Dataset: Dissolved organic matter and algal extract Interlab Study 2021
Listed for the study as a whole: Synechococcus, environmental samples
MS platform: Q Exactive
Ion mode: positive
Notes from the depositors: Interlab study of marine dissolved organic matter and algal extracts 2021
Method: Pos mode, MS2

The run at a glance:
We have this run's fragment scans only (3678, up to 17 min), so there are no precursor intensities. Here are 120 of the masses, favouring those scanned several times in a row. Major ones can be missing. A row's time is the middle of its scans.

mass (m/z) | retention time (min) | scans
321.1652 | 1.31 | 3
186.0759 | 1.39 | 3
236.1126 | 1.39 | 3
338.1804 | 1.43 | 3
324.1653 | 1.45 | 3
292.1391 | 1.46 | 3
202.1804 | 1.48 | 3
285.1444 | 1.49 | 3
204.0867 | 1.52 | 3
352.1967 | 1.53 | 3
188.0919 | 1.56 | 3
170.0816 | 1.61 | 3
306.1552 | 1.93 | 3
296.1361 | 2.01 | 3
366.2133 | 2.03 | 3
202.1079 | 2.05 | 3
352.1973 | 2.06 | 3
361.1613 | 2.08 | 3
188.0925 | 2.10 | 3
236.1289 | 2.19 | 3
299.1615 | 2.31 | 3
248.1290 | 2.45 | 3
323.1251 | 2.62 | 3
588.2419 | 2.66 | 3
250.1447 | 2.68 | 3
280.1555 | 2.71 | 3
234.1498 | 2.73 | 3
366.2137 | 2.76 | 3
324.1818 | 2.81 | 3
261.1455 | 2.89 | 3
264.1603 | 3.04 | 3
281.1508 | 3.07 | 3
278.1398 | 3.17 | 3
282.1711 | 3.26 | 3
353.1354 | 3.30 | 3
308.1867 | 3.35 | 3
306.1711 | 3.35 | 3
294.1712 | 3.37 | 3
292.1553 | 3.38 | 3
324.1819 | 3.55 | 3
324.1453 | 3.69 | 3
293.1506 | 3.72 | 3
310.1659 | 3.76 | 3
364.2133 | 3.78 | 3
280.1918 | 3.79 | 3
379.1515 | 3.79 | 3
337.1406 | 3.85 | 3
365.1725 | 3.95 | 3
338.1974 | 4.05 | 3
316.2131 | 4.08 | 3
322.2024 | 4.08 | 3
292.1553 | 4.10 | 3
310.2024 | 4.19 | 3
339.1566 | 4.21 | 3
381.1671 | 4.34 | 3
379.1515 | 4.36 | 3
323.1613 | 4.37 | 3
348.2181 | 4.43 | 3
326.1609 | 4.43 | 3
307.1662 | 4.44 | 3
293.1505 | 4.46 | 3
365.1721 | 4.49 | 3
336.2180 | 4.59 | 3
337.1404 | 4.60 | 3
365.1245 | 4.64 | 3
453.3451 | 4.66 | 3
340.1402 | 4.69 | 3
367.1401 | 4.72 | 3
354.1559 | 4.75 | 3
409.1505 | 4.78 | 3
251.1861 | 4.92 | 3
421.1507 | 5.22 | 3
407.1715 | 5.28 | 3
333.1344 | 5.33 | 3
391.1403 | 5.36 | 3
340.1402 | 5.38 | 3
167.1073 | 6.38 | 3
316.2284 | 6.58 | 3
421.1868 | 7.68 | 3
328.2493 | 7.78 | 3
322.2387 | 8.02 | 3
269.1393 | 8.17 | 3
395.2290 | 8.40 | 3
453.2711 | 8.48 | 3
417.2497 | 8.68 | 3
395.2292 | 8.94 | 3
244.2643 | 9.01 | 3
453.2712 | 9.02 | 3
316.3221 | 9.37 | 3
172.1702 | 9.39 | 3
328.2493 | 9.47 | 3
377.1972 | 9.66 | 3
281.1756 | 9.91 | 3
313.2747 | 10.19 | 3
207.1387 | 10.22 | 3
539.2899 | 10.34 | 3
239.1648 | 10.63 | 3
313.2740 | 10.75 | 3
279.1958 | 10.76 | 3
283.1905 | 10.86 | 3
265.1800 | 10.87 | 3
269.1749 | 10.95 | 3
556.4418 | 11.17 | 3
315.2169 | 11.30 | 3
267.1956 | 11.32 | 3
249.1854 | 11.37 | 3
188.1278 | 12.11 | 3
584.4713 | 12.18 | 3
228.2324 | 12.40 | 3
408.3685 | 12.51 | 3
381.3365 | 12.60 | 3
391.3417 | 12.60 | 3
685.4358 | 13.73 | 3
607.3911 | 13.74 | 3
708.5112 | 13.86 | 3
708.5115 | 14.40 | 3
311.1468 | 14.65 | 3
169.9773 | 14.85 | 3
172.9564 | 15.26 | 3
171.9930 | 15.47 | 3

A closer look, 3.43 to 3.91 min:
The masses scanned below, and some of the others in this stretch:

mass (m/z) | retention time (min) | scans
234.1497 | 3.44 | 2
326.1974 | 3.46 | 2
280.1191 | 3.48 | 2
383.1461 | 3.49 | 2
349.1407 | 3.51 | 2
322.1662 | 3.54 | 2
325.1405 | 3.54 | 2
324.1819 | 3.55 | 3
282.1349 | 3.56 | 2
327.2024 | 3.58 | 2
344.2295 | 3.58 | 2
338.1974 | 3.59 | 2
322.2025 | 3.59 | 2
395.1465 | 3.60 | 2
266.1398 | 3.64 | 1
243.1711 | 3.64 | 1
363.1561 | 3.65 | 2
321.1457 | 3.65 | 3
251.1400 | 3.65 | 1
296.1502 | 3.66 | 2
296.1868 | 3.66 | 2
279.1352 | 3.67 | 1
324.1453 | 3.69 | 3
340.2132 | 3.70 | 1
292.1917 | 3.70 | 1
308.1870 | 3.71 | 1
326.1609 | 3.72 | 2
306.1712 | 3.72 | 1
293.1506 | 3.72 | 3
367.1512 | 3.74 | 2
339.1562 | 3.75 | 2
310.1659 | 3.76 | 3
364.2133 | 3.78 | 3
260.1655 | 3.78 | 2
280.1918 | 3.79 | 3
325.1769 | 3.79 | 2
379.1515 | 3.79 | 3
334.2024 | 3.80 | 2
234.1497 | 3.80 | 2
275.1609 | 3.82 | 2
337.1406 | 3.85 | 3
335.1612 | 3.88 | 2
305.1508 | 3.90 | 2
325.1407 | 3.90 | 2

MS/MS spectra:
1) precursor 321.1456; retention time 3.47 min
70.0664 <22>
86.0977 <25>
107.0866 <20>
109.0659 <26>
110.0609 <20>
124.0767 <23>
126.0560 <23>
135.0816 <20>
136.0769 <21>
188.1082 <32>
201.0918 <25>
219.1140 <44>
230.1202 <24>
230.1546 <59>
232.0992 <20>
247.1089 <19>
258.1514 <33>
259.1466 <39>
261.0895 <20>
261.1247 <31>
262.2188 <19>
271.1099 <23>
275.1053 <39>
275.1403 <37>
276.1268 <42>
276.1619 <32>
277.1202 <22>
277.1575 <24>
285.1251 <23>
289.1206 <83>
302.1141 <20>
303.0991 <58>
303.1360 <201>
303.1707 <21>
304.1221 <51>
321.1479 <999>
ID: Ion formula C16H21N2O5+; adduct and structure open. Estimated probability 0.90.
Peak formulas, by exact mass: 70.0664 C4H8N+; 86.0977 C5H12N+; 107.0866 C8H11+; 109.0659 C7H9O+; 110.0609 C6H8NO+; 124.0767 C7H10NO+; 126.0560 C6H8NO2+; 135.0816 C9H11O+; 136.0769 C8H10NO+; 188.1082 C12H14NO+; 201.0918 C13H13O2+; 219.1140 C12H15N2O2+; 230.1202 C14H16NO2+ loss of C2H5NO3; 230.1546 C15H20NO+ loss of CHNO4; 232.0992 C13H14NO3+ loss of C3H7NO2; 247.1089 C13H15N2O3+ loss of C3H6O2; 259.1466 C15H19N2O2+ loss of CH2O3; 261.0895 C13H13N2O4+ loss of C3H8O; 261.1247 C14H17N2O3+ loss of C2H4O2; 271.1099 C15H15N2O3+; 275.1053 C14H15N2O4+ loss of C2H6O; 275.1403 C15H19N2O3+ loss of CH2O2; 277.1202 C14H17N2O4+ loss of C2H4O; 277.1575 C15H21N2O3+ loss of CO2; 285.1251 C16H17N2O3+ loss of 2 H2O; 289.1206 C15H17N2O4+ loss of CH4O; 303.1360 C16H19N2O4+ loss of H2O; 321.1479 precursor

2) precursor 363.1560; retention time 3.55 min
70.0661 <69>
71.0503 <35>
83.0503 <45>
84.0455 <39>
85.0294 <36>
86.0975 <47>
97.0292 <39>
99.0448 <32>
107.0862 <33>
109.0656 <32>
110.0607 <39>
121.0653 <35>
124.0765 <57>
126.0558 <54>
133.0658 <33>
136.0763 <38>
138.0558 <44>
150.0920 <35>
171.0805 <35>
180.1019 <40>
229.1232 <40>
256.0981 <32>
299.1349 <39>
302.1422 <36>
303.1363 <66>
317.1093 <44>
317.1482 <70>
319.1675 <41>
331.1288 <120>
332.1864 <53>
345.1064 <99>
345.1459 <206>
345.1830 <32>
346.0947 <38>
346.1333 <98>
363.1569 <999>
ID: Tentative composition C18H23N2O6+. Estimated probability 0.84.
Peak formulas, by exact mass: 70.0661 C4H8N+; 71.0503 C4H7O+; 83.0503 C5H7O+; 84.0455 C4H6NO+; 85.0294 C4H5O2+; 86.0975 C5H12N+; 97.0292 C5H5O2+; 99.0448 C5H7O2+; 107.0862 C8H11+; 109.0656 C7H9O+; 110.0607 C6H8NO+; 121.0653 C8H9O+; 124.0765 C7H10NO+; 126.0558 C6H8NO2+; 133.0658 C9H9O+; 136.0763 C8H10NO+; 138.0558 C7H8NO2+; 150.0920 C9H12NO+; 171.0805 C12H11O+; 180.1019 C10H14NO2+; 229.1232 C15H17O2+; 256.0981 C15H14NO3+; 303.1363 C16H19N2O4+ loss of C2H4O2; 319.1675 C17H23N2O4+ loss of CO2; 331.1288 C17H19N2O5+ loss of CH4O; 345.1459 C18H21N2O5+ loss of H2O; 363.1569 precursor

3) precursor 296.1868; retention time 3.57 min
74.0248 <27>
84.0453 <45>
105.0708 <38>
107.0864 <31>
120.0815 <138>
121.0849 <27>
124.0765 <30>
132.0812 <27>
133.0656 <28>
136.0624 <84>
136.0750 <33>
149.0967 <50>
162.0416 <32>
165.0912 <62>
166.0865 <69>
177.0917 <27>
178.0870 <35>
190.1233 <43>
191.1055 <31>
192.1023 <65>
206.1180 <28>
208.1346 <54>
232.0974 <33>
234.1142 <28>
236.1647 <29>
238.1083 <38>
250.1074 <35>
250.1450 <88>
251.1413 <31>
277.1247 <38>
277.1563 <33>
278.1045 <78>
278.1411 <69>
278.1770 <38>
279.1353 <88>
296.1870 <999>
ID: Ion C16H26NO4+, likely [M+H]+ of C16H25NO4; structure open. Estimated probability 0.79.
Peak formulas, by exact mass: 74.0248 C2H4NO2+; 84.0453 C4H6NO+; 105.0708 C8H9+; 107.0864 C8H11+; 120.0815 C8H10N+; 124.0765 C7H10NO+; 132.0812 C9H10N+; 133.0656 C9H9O+; 149.0967 C10H13O+; 165.0912 C10H13O2+; 166.0865 C9H12NO2+; 177.0917 C11H13O2+; 178.0870 C10H12NO2+; 190.1233 C12H16NO+; 192.1023 C11H14NO2+; 206.1180 C12H16NO2+ loss of C4H10O2; 208.1346 C12H18NO2+ loss of C4H8O2; 234.1142 C13H16NO3+; 236.1647 C14H22NO2+ loss of C2H4O2; 238.1083 C12H16NO4+ loss of C4H10; 250.1450 C14H20NO3+ loss of C2H6O; 278.1770 C16H24NO3+ loss of H2O; 296.1870 precursor

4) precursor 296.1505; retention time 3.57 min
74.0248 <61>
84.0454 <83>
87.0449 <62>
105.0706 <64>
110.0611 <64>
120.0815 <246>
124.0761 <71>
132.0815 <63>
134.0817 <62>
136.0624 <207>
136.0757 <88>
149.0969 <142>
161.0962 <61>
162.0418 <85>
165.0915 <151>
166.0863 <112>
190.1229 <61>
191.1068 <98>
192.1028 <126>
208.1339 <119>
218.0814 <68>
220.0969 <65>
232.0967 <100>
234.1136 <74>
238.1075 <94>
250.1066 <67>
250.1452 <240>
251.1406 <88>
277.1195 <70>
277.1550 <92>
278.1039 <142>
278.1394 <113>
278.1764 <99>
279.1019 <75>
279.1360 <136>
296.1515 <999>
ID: Ion C15H22NO5+, likely [M+H]+ of C15H21NO5; structure open. Estimated probability 0.93.
Peak formulas, by exact mass: 74.0248 C2H4NO2+; 84.0454 C4H6NO+; 87.0449 C4H7O2+; 105.0706 C8H9+; 110.0611 C6H8NO+; 120.0815 C8H10N+; 124.0761 C7H10NO+; 132.0815 C9H10N+; 134.0817 C5H12NO3+; 136.0757 C8H10NO+; 149.0969 C10H13O+; 161.0962 C11H13O+; 165.0915 C10H13O2+; 166.0863 C9H12NO2+; 190.1229 C12H16NO+; 191.1068 C12H15O2+; 192.1028 C11H14NO2+; 208.1339 C12H18NO2+ loss of C3H4O3; 218.0814 C12H12NO3+; 220.0969 C12H14NO3+ loss of C3H8O2; 232.0967 C13H14NO3+; 234.1136 C13H16NO3+ loss of C2H6O2; 238.1075 C12H16NO4+ loss of C3H6O; 250.1452 C14H20NO3+ loss of CH2O2; 278.1394 C15H20NO4+ loss of H2O; 296.1515 precursor

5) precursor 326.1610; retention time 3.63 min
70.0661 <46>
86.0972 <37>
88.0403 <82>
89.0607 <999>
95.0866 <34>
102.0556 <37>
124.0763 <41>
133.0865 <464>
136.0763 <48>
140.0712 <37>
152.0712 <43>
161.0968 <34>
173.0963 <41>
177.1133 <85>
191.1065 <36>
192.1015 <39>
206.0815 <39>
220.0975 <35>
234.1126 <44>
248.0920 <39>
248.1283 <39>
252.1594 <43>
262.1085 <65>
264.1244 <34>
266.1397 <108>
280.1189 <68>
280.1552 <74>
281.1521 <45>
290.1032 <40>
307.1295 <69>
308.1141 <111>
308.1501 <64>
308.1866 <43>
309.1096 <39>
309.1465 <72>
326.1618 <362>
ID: Ion C16H24NO6+, likely [M+H]+ of C16H23NO6; structure open. Estimated probability 0.96.
Peak formulas, by exact mass: 70.0661 C4H8N+; 88.0403 C3H6NO2+; 89.0607 C4H9O2+; 124.0763 C7H10NO+; 136.0763 C8H10NO+; 152.0712 C8H10NO2+; 173.0963 C12H13O+; 177.1133 C8H17O4+; 234.1126 C13H16NO3+ loss of C3H8O3; 252.1594 C14H22NO3+ loss of C2H2O3; 262.1085 C14H16NO4+; 266.1397 C14H20NO4+ loss of C2H4O2; 280.1189 C14H18NO5+ loss of C2H6O; 280.1552 C15H22NO4+ loss of CH2O2; 308.1501 C16H22NO5+ loss of H2O; 326.1618 precursor

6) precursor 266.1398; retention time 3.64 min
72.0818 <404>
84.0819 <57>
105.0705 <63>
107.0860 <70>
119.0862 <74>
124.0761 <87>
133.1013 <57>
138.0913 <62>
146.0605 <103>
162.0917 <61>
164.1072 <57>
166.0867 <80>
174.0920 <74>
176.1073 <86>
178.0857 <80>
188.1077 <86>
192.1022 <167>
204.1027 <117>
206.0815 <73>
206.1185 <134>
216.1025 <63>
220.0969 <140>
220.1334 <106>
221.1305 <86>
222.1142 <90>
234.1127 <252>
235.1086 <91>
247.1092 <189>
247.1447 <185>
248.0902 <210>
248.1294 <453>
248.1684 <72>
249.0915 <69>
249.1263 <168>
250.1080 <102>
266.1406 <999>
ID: Ion formula C14H20NO4+; adduct and structure open. Estimated probability 0.99.
Peak formulas, by exact mass: 72.0818 C4H10N+; 84.0819 C5H10N+; 105.0705 C8H9+; 107.0860 C8H11+; 119.0862 C9H11+; 124.0761 C7H10NO+; 138.0913 C8H12NO+; 146.0605 C9H8NO+; 162.0917 C10H12NO+; 164.1072 C10H14NO+; 166.0867 C9H12NO2+; 174.0920 C11H12NO+ loss of C3H8O3; 176.1073 C11H14NO+ loss of C3H6O3; 188.1077 C12H14NO+ loss of C2H6O3; 192.1022 C11H14NO2+ loss of C3H6O2; 204.1027 C12H14NO2+ loss of C2H6O2; 206.0815 C11H12NO3+ loss of C3H8O; 206.1185 C12H16NO2+ loss of C2H4O2; 216.1025 C13H14NO2+; 220.0969 C12H14NO3+ loss of C2H6O; 220.1334 C13H18NO2+ loss of CH2O2; 222.1142 C12H16NO3+ loss of C2H4O; 234.1127 C13H16NO3+ loss of CH4O; 248.1294 C14H18NO3+ loss of H2O; 250.1080 C13H16NO4+ loss of CH4; 266.1406 precursor

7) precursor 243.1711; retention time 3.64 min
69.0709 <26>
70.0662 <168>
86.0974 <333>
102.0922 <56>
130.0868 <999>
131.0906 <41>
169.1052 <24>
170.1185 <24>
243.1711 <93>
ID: Level 3: related to the [M+H]+ ion of H-Ile-Pro-OH, CCC(C)C(N)C(=O)N1CCCC1C(=O)O, with +CH2 (+14.0157 Da). Formula C12H22N2O3, [M+H]+. Reads as one more CH2 (methylated form or homolog).
Peak formulas, by exact mass: 69.0709 C5H9+; 70.0662 C4H8N+; 86.0974 C5H12N+; 130.0868 C6H12NO2+; 243.1711 precursor

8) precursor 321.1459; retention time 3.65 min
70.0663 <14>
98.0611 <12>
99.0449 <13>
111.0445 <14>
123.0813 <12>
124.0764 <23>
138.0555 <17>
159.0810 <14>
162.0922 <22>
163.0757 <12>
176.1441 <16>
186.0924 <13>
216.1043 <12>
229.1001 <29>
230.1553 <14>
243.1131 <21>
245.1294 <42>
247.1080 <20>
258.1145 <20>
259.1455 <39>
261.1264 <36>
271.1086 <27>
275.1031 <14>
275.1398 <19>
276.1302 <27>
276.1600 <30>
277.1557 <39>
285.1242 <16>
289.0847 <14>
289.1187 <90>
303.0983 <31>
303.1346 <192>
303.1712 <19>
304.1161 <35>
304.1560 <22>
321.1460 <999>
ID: Ion C16H21N2O5+, likely [M+H]+ of C16H20N2O5; structure open. Estimated probability 0.70.
Peak formulas, by exact mass: 70.0663 C4H8N+; 98.0611 C5H8NO+; 99.0449 C5H7O2+; 111.0445 C6H7O2+; 124.0764 C7H10NO+; 138.0555 C7H8NO2+; 159.0810 C11H11O+; 162.0922 C10H12NO+; 163.0757 C10H11O2+; 176.1441 C12H18N+; 186.0924 C12H12NO+; 216.1043 C13H14NO2+; 230.1553 C15H20NO+ loss of CHNO4; 243.1131 C14H15N2O2+ loss of C2H6O3; 245.1294 C14H17N2O2+ loss of C2H4O3; 247.1080 C13H15N2O3+ loss of C3H6O2; 258.1145 C15H16NO3+ loss of CH5NO2; 259.1455 C15H19N2O2+ loss of CH2O3; 261.1264 C14H17N2O3+ loss of C2H4O2; 271.1086 C15H15N2O3+; 275.1031 C14H15N2O4+ loss of C2H6O; 275.1398 C15H19N2O3+ loss of CH2O2; 277.1557 C15H21N2O3+ loss of CO2; 285.1242 C16H17N2O3+ loss of 2 H2O; 289.1187 C15H17N2O4+ loss of CH4O; 303.1346 C16H19N2O4+ loss of H2O; 321.1460 precursor

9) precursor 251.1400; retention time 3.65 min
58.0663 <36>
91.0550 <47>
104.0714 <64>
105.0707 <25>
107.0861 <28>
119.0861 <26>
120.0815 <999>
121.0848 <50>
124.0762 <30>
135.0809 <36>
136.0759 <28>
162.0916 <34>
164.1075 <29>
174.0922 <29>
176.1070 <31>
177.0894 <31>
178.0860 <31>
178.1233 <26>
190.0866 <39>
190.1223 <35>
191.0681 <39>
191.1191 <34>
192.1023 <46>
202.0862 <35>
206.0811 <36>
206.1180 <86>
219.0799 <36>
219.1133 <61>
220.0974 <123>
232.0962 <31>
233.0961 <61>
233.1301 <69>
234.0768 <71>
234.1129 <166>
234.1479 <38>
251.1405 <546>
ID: Ion formula C13H19N2O3+; adduct and structure open. Estimated probability 1.00.
Peak formulas, by exact mass: 91.0550 C7H7+; 104.0714 C4H10NO2+; 120.0815 C8H10N+; 192.1023 C11H14NO2+ loss of C2H5NO; 206.1180 C12H16NO2+ loss of CH3NO; 219.1133 C12H15N2O2+ loss of CH4O; 220.0974 C12H14NO3+ loss of CH5N; 233.1301 C13H17N2O2+ loss of H2O; 234.1129 C13H16NO3+ loss of NH3; 251.1405 precursor

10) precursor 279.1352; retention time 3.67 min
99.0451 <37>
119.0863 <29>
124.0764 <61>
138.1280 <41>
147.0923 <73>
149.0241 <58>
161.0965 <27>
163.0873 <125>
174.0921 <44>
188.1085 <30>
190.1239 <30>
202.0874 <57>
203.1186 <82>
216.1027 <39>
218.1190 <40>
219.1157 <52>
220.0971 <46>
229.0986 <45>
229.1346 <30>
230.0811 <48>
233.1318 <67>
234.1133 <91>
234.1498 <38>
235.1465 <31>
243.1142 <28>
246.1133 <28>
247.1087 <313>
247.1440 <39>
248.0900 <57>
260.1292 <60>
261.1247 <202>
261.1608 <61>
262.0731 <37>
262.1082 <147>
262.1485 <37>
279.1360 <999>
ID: Tentative composition C14H19N2O4+. Estimated probability 0.86.
Peak formulas, by exact mass: 99.0451 C5H7O2+; 119.0863 C9H11+; 124.0764 C7H10NO+; 138.1280 C9H16N+; 147.0923 C9H11N2+; 149.0241 C8H5O3+; 161.0965 C11H13O+; 163.0873 C9H11N2O+; 174.0921 C11H12NO+; 188.1085 C12H14NO+ loss of C2H5NO3; 190.1239 C12H16NO+ loss of C2H3NO3; 202.0874 C12H12NO2+ loss of C2H7NO2; 203.1186 C12H15N2O+ loss of C2H4O3; 216.1027 C13H14NO2+ loss of CH5NO2; 218.1190 C13H16NO2+ loss of CH3NO2; 220.0971 C12H14NO3+ loss of C2H5NO; 229.0986 C13H13N2O2+; 230.0811 C13H12NO3+; 234.1133 C13H16NO3+ loss of CH3NO; 235.1465 C13H19N2O2+ loss of CO2; 243.1142 C14H15N2O2+ loss of 2 H2O; 247.1087 C13H15N2O3+ loss of CH4O; 261.1247 C14H17N2O3+ loss of H2O; 262.1082 C14H16NO4+ loss of NH3; 279.1360 precursor

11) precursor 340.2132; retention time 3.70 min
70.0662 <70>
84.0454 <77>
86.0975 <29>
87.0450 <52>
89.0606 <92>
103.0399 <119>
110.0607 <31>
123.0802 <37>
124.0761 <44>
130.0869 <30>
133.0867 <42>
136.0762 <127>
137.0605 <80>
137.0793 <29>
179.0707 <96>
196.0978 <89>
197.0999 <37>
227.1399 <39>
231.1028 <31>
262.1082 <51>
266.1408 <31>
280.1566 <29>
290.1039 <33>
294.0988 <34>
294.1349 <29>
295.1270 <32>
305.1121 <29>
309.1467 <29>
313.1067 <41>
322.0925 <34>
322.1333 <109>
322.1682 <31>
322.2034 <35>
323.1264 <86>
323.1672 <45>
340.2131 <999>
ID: Ion formula C18H30NO5+; adduct and structure open. Estimated probability 0.91.
Peak formulas, by exact mass: 70.0662 C4H8N+; 84.0454 C4H6NO+; 86.0975 C5H12N+; 87.0450 C4H7O2+; 103.0399 C4H7O3+; 110.0607 C6H8NO+; 124.0761 C7H10NO+; 130.0869 C6H12NO2+; 136.0762 C8H10NO+; 137.0605 C8H9O2+; 179.0707 C10H11O3+; 196.0978 C10H14NO3+; 266.1408 C14H20NO4+ loss of C4H10O; 280.1566 C15H22NO4+ loss of C3H8O; 322.2034 C18H28NO4+ loss of H2O; 340.2131 precursor

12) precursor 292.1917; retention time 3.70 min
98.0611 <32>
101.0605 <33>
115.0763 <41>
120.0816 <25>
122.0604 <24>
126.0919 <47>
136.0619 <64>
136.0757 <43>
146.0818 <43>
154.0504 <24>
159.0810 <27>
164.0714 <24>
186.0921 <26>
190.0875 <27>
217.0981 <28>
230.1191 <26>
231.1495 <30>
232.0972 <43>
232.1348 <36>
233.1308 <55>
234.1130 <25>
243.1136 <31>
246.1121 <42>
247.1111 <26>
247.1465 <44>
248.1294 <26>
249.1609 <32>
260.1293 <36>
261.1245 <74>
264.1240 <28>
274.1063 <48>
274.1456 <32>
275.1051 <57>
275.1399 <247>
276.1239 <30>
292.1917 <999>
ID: Ion formula C17H26NO3+; adduct and structure open. This ion alone may not settle the call.

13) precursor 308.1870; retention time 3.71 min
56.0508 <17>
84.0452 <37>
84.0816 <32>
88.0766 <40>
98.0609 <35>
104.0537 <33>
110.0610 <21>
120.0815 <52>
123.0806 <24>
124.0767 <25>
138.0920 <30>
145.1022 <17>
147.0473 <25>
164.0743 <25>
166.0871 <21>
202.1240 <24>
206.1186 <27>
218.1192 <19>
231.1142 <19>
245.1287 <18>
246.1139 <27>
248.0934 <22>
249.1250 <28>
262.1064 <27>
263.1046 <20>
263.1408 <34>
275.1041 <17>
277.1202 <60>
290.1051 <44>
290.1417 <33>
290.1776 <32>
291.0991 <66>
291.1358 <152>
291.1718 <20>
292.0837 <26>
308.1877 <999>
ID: Tentative composition C17H26NO4+. A better scan would help confirm this.

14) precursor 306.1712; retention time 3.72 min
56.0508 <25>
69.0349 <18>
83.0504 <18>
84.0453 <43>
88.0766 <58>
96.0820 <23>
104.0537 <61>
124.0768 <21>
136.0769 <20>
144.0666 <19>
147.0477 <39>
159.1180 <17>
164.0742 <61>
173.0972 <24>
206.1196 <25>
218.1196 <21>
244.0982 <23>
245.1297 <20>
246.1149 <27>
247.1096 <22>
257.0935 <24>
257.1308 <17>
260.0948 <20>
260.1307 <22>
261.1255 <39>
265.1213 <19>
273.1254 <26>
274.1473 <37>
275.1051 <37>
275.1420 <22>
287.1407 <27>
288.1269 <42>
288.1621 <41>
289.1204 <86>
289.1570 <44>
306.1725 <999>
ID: Tentative composition C17H24NO4+. A better scan would help confirm this.

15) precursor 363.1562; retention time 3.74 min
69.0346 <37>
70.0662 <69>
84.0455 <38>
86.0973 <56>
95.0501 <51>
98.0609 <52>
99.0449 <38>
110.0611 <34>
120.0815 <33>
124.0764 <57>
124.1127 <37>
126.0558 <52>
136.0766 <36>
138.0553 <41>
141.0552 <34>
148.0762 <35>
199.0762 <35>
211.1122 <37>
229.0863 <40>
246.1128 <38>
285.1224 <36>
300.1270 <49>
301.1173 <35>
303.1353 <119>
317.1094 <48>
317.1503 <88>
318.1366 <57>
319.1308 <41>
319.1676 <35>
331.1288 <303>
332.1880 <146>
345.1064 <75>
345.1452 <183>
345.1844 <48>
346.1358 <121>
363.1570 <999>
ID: Tentative composition C18H23N2O6+. A better scan would help confirm this. Estimated probability 0.82.
Peak formulas, by exact mass: 69.0346 C4H5O+; 70.0662 C4H8N+; 84.0455 C4H6NO+; 86.0973 C5H12N+; 95.0501 C6H7O+; 98.0609 C5H8NO+; 99.0449 C5H7O2+; 110.0611 C6H8NO+; 120.0815 C8H10N+; 124.0764 C7H10NO+; 124.1127 C8H14N+; 126.0558 C6H8NO2+; 136.0766 C8H10NO+; 138.0553 C7H8NO2+; 141.0552 C7H9O3+; 148.0762 C9H10NO+; 199.0762 C13H11O2+; 211.1122 C15H15O+; 229.0863 C14H13O3+; 246.1128 C14H16NO3+; 285.1224 C13H19NO6+•; 303.1353 C16H19N2O4+ loss of C2H4O2; 317.1503 C17H21N2O4+ loss of CH2O2; 318.1366 C17H20NO5+ loss of CH3NO; 319.1308 C16H19N2O5+ loss of C2H4O; 319.1676 C17H23N2O4+ loss of CO2; 331.1288 C17H19N2O5+ loss of CH4O; 345.1452 C18H21N2O5+ loss of H2O; 363.1570 precursor

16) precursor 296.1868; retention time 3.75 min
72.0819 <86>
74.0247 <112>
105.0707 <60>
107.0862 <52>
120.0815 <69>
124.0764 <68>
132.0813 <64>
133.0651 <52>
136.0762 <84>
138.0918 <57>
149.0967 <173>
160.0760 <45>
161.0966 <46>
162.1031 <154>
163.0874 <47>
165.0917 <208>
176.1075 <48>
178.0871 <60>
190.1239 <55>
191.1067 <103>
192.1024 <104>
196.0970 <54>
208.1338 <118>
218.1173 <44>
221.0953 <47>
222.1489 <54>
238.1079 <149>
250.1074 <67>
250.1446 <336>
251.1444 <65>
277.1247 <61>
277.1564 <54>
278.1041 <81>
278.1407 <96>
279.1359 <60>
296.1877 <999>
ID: Ion formula C16H26NO4+; adduct and structure open. Estimated probability 1.00.
Peak formulas, by exact mass: 72.0819 C4H10N+; 74.0247 C2H4NO2+; 105.0707 C8H9+; 107.0862 C8H11+; 120.0815 C8H10N+; 124.0764 C7H10NO+; 132.0813 C9H10N+; 133.0651 C9H9O+; 136.0762 C8H10NO+; 138.0918 C8H12NO+; 149.0967 C10H13O+; 160.0760 C10H10NO+; 161.0966 C11H13O+; 165.0917 C10H13O2+; 176.1075 C11H14NO+; 178.0871 C10H12NO2+; 190.1239 C12H16NO+; 191.1067 C12H15O2+; 192.1024 C11H14NO2+; 196.0970 C10H14NO3+; 208.1338 C12H18NO2+ loss of C4H8O2; 218.1173 C13H16NO2+; 222.1489 C13H20NO2+ loss of C3H6O2; 238.1079 C12H16NO4+ loss of C4H10; 250.1446 C14H20NO3+ loss of C2H6O; 296.1877 precursor

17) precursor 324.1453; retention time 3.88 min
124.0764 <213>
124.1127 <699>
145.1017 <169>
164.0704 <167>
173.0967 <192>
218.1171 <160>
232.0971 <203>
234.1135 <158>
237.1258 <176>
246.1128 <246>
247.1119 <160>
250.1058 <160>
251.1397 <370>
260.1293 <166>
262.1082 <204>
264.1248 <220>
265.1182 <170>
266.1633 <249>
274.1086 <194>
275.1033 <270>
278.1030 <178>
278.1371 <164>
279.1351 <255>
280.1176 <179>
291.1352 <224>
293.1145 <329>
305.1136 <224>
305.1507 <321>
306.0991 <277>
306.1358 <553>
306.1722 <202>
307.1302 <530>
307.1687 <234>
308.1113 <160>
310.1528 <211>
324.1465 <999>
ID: Tentative composition C16H22NO6+. A better scan would help confirm this.

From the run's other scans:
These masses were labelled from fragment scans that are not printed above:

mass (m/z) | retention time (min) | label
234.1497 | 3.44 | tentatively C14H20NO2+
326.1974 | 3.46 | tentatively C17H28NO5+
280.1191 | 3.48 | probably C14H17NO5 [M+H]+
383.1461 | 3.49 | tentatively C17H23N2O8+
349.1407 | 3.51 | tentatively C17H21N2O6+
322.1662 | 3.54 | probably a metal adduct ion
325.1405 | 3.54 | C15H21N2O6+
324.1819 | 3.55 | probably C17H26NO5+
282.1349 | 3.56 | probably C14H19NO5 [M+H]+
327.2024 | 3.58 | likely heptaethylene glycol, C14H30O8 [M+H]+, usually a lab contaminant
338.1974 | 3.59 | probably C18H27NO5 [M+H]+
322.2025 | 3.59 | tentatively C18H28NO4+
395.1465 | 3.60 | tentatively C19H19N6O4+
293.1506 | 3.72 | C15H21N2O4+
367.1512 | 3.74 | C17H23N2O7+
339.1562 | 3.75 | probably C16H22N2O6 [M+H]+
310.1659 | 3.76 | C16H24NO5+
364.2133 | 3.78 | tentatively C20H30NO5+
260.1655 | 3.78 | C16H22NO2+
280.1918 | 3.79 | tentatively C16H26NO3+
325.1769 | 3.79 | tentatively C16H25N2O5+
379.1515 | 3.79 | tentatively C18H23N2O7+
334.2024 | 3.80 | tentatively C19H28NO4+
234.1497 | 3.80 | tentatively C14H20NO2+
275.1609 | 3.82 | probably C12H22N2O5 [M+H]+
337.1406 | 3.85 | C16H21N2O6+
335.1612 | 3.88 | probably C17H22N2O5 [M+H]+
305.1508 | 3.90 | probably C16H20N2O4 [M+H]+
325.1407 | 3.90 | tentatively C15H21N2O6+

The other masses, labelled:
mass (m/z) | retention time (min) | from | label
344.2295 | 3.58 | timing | probably [M+NH4]+ of the molecule that gives 327.2024 (likely heptaethylene glycol), usually a lab contaminant
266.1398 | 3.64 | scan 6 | C14H20NO4+
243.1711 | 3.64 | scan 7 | probably C12H22N2O3 [M+H]+
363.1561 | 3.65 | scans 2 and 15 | tentatively C18H23N2O6+
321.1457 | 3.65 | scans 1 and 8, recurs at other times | probably C16H20N2O5 [M+H]+ (perhaps background, or a peak's tail)
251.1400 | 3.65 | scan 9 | C13H19N2O3+
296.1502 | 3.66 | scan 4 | probably C15H21NO5 [M+H]+
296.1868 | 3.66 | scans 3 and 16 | probably C16H25NO4 [M+H]+
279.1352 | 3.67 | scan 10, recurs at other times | tentatively C14H19N2O4+ (perhaps background, or a peak's tail)
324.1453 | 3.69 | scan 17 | tentatively C16H22NO6+
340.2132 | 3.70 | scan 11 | C18H30NO5+
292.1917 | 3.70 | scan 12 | probably C17H26NO3+
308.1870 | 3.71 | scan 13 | tentatively C17H26NO4+
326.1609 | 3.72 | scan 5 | probably C16H23NO6 [M+H]+
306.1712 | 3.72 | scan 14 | tentatively C17H24NO4+

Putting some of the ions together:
- At 3.58 min, 2 masses probably come from one molecule, likely heptaethylene glycol (C14H30O8), usually a lab contaminant: 327.2024 [M+H]+ and 344.2295 [M+NH4]+.